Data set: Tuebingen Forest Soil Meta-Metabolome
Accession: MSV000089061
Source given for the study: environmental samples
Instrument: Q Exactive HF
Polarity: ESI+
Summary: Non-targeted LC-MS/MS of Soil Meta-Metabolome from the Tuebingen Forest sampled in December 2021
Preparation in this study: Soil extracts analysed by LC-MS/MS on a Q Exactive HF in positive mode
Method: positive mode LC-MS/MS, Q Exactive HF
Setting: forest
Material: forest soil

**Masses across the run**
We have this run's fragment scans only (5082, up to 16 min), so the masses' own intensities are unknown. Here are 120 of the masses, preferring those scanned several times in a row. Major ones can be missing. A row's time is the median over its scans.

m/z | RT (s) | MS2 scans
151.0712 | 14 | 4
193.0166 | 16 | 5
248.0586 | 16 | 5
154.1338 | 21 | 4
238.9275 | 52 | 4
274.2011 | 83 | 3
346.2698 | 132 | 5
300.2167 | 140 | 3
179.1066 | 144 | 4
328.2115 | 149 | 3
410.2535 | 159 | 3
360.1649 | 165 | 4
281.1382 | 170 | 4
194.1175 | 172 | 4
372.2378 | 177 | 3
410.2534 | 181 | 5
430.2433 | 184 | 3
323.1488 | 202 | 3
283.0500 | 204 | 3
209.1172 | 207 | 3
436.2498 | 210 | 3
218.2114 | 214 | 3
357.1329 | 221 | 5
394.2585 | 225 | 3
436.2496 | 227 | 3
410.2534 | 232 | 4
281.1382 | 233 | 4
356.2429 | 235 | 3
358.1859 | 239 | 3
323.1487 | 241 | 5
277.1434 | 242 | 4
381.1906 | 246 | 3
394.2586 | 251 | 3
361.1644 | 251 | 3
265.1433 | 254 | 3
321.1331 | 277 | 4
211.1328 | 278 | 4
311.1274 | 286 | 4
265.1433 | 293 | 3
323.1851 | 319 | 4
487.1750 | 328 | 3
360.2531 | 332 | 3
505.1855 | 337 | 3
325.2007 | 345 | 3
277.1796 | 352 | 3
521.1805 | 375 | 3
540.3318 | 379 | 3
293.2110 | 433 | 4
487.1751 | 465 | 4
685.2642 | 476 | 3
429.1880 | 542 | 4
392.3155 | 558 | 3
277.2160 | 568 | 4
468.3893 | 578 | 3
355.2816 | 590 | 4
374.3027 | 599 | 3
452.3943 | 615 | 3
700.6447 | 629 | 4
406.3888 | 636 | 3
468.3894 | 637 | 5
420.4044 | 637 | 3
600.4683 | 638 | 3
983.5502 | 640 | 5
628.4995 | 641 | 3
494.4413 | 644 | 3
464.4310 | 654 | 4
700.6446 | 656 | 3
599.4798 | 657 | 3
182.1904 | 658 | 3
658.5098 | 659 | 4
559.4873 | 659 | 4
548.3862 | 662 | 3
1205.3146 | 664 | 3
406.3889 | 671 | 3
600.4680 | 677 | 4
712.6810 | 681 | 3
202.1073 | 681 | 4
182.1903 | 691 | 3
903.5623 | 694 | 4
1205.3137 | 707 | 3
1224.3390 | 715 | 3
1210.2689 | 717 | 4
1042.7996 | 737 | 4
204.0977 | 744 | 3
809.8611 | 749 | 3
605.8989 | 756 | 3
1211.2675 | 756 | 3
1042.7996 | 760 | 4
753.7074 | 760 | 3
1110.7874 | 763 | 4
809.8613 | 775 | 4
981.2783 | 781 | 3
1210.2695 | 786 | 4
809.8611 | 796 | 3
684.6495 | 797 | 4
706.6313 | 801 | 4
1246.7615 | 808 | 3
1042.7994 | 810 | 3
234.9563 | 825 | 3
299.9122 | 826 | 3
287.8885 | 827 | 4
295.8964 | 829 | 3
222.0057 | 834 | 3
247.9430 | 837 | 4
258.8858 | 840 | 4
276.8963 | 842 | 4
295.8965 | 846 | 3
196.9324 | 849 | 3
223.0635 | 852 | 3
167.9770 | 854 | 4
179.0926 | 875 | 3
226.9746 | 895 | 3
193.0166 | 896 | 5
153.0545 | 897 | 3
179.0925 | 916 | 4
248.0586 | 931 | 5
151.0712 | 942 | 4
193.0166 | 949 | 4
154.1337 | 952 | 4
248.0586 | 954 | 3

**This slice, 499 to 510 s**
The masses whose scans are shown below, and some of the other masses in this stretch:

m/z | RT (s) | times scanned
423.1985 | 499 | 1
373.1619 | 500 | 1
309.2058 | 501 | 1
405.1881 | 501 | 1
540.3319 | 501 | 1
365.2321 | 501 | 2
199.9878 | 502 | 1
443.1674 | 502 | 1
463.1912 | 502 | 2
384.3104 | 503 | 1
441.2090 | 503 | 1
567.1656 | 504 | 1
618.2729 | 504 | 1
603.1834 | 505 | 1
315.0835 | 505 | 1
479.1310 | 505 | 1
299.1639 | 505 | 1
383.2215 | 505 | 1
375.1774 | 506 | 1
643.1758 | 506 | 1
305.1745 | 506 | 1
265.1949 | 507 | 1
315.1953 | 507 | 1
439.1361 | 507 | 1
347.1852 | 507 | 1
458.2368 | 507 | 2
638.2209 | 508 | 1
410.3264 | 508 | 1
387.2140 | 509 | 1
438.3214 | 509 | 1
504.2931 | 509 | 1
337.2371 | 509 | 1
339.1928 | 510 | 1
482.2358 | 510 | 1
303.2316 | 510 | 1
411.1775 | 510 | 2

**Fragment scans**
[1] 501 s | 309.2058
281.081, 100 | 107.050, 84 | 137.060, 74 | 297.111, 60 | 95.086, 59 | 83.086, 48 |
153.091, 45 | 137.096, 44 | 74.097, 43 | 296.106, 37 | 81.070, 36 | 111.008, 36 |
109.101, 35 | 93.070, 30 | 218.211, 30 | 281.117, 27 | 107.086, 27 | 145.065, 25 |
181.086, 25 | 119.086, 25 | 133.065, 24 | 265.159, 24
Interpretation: Peaks explained: 137.060 C8H9O2+, 107.050 C7H7O+, 95.086 C7H11+. Ion formula C18H29O4+; adduct and structure open.

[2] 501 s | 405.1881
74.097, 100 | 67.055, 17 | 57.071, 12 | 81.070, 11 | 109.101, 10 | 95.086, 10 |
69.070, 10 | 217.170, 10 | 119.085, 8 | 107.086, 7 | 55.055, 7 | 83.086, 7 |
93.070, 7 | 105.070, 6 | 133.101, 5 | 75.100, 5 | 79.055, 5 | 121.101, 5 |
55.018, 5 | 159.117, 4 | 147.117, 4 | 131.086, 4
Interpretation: Best ion formula, uncertain: C20H30NaO7+. This spectrum alone may not be enough to confirm it. Much of the strong signal is not assigned to this ion.

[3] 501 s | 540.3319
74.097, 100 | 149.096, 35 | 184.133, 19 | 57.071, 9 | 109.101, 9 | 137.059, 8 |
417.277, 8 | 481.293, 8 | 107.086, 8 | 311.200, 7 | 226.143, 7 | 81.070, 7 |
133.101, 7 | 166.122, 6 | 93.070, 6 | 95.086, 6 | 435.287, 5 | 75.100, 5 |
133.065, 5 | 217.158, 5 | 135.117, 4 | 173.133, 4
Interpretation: Best ion formula, uncertain: C32H46NO6+. This ion alone may not settle the call.

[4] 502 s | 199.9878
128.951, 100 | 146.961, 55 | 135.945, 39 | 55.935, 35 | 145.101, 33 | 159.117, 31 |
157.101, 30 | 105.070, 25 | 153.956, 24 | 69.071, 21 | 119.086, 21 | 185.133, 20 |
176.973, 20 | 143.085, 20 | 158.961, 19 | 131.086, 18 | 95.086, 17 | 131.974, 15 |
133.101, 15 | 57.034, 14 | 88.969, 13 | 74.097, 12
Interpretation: Likely inorganic or metal-containing ion.

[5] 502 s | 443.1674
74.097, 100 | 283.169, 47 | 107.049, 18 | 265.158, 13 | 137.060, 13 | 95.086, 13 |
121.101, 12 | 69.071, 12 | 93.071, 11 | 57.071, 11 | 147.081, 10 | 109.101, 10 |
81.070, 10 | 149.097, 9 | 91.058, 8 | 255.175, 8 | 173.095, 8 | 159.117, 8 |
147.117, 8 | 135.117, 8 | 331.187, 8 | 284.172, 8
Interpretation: Fragment formulas: 137.060 C8H9O2+, 107.049 C7H7O+, 95.086 C7H11+, 69.071 C5H9+. Best ion formula, uncertain: C22H28NaO8+.

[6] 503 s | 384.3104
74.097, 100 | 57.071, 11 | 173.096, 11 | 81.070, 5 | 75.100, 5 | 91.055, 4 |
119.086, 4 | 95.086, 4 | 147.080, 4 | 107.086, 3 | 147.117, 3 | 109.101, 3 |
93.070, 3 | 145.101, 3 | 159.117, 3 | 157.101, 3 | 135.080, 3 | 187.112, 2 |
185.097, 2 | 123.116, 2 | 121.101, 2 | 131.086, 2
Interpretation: Peaks explained: 173.096 C12H13O+, 81.070 C6H9+, 74.097 C4H12N+, 57.071 C4H9+. Best ion formula, uncertain: C22H42NO4+.

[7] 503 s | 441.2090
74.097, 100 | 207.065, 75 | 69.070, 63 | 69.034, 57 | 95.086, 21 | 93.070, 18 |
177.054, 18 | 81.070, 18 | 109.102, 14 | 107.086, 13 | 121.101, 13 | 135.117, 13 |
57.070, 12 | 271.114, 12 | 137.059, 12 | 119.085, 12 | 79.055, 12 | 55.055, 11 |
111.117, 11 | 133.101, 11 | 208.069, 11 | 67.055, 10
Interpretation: Small ions: 109.102 C8H13+, 95.086 C7H11+, 93.070 C7H9+, 81.070 C6H9+, 74.097 C4H12N+. Formula: undetermined. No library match.

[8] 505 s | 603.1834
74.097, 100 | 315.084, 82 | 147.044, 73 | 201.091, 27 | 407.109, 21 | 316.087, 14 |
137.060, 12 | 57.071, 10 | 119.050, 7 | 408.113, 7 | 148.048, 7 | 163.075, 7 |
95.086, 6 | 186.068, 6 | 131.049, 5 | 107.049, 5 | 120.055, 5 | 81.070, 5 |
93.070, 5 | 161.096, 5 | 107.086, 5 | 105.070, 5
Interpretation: Small ions: 107.049 C7H7O+, 95.086 C7H11+, 93.070 C7H9+, 81.070 C6H9+, 74.097 C4H12N+. Formula: undetermined. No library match.

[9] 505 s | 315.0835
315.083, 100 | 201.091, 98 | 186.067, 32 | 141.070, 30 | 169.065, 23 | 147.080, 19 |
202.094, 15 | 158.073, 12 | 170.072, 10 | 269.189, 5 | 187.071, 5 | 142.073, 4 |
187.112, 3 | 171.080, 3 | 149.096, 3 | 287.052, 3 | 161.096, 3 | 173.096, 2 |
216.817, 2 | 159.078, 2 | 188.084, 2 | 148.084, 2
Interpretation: Small ions: 141.070 C11H9+. Ranked ion formulas (unconfirmed): C15H16NaO6+ 0.26. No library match.

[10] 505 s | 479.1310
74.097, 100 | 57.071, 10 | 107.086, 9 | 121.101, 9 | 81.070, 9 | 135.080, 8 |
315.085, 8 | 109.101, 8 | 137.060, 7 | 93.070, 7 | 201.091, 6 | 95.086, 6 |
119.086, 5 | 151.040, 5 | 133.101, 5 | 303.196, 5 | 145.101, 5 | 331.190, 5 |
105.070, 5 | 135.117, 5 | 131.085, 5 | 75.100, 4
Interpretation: Small ions: 135.080 C9H11O+, 109.101 C8H13+, 107.086 C8H11+, 81.070 C6H9+, 74.097 C4H12N+. Formula: undetermined. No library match.

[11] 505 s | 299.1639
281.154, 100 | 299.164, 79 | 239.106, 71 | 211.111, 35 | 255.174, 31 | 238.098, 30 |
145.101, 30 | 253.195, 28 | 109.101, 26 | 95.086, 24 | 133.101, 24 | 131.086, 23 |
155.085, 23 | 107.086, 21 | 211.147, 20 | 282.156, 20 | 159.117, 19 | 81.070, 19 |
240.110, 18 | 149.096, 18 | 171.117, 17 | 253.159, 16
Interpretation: Assigned product ions: 281.154 C19H21O2+, 255.174 C18H23O+, 239.106 C16H15O2+, 211.111 C15H15O+. Ion formula C19H23O3+; adduct and structure open.

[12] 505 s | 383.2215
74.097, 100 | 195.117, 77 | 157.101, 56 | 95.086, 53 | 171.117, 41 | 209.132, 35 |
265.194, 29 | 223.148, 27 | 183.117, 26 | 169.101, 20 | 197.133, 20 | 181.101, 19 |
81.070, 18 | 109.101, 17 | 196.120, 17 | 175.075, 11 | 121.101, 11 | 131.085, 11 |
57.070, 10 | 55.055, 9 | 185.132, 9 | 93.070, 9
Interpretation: Assigned ions: 223.148 C17H19+, 209.132 C16H17+, 195.117 C15H15+, 171.117 C13H15+, 157.101 C12H13+, 95.086 C7H11+. Ion formula C24H31O4+; adduct and structure open. Likely class: Prenol lipids.

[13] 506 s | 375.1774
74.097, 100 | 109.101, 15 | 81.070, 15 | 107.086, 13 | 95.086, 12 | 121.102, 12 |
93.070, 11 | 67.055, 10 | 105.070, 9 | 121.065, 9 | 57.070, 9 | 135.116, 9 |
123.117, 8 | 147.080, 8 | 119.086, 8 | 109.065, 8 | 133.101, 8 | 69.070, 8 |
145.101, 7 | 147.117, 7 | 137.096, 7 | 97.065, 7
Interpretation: Best ion formula, uncertain: C19H28NaO6+. This ion alone may not settle the call. Much of the strong signal is not assigned to this ion.

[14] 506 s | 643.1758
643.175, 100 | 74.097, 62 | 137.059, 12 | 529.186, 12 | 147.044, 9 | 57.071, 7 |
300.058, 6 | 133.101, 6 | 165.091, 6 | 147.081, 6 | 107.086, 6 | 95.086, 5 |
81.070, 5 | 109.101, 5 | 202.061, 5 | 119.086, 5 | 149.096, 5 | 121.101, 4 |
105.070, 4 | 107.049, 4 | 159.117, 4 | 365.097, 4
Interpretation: Small ions: 165.091 C10H13O2+, 109.101 C8H13+, 107.086 C8H11+, 81.070 C6H9+, 74.097 C4H12N+. Formula: undetermined. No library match.

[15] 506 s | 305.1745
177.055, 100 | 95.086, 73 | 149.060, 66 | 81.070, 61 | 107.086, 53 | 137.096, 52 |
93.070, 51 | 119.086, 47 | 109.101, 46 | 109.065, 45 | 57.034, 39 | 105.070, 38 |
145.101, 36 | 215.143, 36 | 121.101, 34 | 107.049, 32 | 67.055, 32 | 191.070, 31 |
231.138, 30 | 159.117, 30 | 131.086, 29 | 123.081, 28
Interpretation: Ion formula C18H25O4+; adduct and structure open.

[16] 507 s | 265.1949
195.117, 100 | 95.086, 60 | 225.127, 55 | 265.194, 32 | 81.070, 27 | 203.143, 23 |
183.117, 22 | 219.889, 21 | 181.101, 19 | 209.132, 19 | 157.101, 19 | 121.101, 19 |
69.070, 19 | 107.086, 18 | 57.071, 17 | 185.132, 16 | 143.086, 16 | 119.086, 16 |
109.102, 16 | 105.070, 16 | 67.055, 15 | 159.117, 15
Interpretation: Fragment formulas: 209.132 C16H17+, 195.117 C15H15+, 183.117 C14H15+, 181.101 C14H13+, 95.086 C7H11+, 81.070 C6H9+. Ion formula C20H25+; adduct and structure open.
Structure candidates for C20H28O2 [M+H-2H2O]+, most likely first:
C=C(C)c1ccc2c(c1)C(O)CC1C(C)(CO)CCCC21C, p=0.13
none of these, p=0.87

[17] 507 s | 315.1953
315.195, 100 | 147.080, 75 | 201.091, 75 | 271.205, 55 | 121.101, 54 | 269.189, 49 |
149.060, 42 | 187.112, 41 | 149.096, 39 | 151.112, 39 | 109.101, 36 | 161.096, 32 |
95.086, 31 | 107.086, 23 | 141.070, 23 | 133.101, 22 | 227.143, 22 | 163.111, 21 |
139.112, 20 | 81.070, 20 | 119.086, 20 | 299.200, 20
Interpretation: Assigned ions: 271.205 C19H27O+, 201.091 C13H13O2+, 187.112 C13H15O+, 149.060 C9H9O2+. Ion formula C20H27O3+; adduct and structure open.

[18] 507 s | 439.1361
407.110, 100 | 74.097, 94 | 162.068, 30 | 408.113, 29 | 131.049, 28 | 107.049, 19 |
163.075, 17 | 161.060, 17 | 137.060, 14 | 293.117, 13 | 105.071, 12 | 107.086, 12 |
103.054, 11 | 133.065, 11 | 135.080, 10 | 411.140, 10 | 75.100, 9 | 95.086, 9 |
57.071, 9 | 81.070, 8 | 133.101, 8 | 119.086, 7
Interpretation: Assigned product ions: 131.049 C9H7O+, 107.049 C7H7O+. Best ion formula, uncertain: C22H24NaO8+.

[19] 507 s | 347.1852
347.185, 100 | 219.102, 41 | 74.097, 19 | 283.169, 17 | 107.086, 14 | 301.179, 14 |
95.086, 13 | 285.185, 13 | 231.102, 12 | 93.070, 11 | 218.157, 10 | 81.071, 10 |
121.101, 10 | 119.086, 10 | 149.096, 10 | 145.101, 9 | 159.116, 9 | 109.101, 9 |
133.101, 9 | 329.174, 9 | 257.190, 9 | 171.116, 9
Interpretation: Neutral losses: H2O to 329.174, CH2O2 to 301.179, CH2O2 + H2O to 283.169. Fragment formulas: 283.169 C19H23O2+, 219.102 C13H15O3+, 107.086 C8H11+. Ion C20H27O5+, likely [M+H]+ of C20H26O5; structure open.

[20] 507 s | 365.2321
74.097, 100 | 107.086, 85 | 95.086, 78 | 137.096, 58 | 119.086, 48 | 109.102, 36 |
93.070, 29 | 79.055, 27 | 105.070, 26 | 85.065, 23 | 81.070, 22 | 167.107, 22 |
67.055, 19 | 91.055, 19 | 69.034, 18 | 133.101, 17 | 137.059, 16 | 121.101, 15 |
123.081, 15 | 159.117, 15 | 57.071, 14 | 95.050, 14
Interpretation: Assigned product ions: 137.096 C9H13O+, 119.086 C9H11+, 107.086 C8H11+, 95.086 C7H11+. Ion C21H33O5+, likely [M+H]+ of C21H32O5; structure open.
Structure candidates for C21H32O5 [M+H]+, most likely first:
Pteridic acid A, CCC1C=CC2(OC1C)OC(C(C)C=CC=CC(=O)O)C(C)C(O)C2C, p=0.31
COC(=O)C1(C)CCCC2(C)C3CC4OOC3(C=C4C(C)(C)O)CCC12, p=0.06
Mycinamicin IV aglycone, CCC1OC(=O)C=CC(C)C(O)C(C)CC(C)C(=O)C=CC=CC1CO, p=0.04
none of these, p=0.59

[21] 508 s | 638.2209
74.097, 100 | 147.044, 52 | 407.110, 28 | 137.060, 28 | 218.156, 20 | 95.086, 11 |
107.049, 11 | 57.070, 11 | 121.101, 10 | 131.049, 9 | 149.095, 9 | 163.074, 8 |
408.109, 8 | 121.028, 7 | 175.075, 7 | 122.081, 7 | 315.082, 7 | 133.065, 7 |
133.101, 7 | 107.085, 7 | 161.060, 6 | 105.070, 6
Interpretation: Small ions: 137.060 C8H9O2+, 131.049 C9H7O+, 107.049 C7H7O+, 95.086 C7H11+, 57.070 C4H9+. Formula: undetermined. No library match.

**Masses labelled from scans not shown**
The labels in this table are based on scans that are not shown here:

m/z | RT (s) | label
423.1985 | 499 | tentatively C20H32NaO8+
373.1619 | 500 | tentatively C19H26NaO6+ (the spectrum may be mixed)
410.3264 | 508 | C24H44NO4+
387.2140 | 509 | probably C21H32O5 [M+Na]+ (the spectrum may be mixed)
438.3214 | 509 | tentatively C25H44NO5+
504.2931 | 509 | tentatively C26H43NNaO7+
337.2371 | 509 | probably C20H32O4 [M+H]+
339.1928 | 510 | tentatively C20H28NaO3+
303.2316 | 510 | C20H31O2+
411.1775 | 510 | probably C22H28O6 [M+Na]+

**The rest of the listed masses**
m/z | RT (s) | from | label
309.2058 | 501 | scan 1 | C18H29O4+
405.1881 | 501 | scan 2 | tentatively C20H30NaO7+ (the spectrum may be mixed)
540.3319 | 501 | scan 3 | tentatively C32H46NO6+
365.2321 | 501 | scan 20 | probably C21H32O5 [M+H]+
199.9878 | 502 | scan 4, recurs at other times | probably an inorganic or metal-containing ion (perhaps background, or a peak's tail)
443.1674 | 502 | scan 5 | tentatively C22H28NaO8+
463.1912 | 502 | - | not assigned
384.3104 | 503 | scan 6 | tentatively C22H42NO4+
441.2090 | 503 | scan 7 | not assigned
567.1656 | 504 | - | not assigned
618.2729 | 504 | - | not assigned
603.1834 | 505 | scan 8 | not assigned
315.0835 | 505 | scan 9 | not assigned
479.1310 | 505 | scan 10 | not assigned
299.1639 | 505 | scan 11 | C19H23O3+
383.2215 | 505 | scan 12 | C24H31O4+
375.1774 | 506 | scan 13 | tentatively C19H28NaO6+ (the spectrum may be mixed)
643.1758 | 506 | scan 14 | not assigned
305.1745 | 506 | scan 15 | C18H25O4+
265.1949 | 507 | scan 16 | C20H25+
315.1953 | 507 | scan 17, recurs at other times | C20H27O3+ (perhaps background, or a peak's tail)
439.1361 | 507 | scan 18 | tentatively C22H24NaO8+
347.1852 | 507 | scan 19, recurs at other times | probably C20H26O5 [M+H]+ (perhaps background, or a peak's tail)
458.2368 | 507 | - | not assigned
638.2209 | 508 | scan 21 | not assigned
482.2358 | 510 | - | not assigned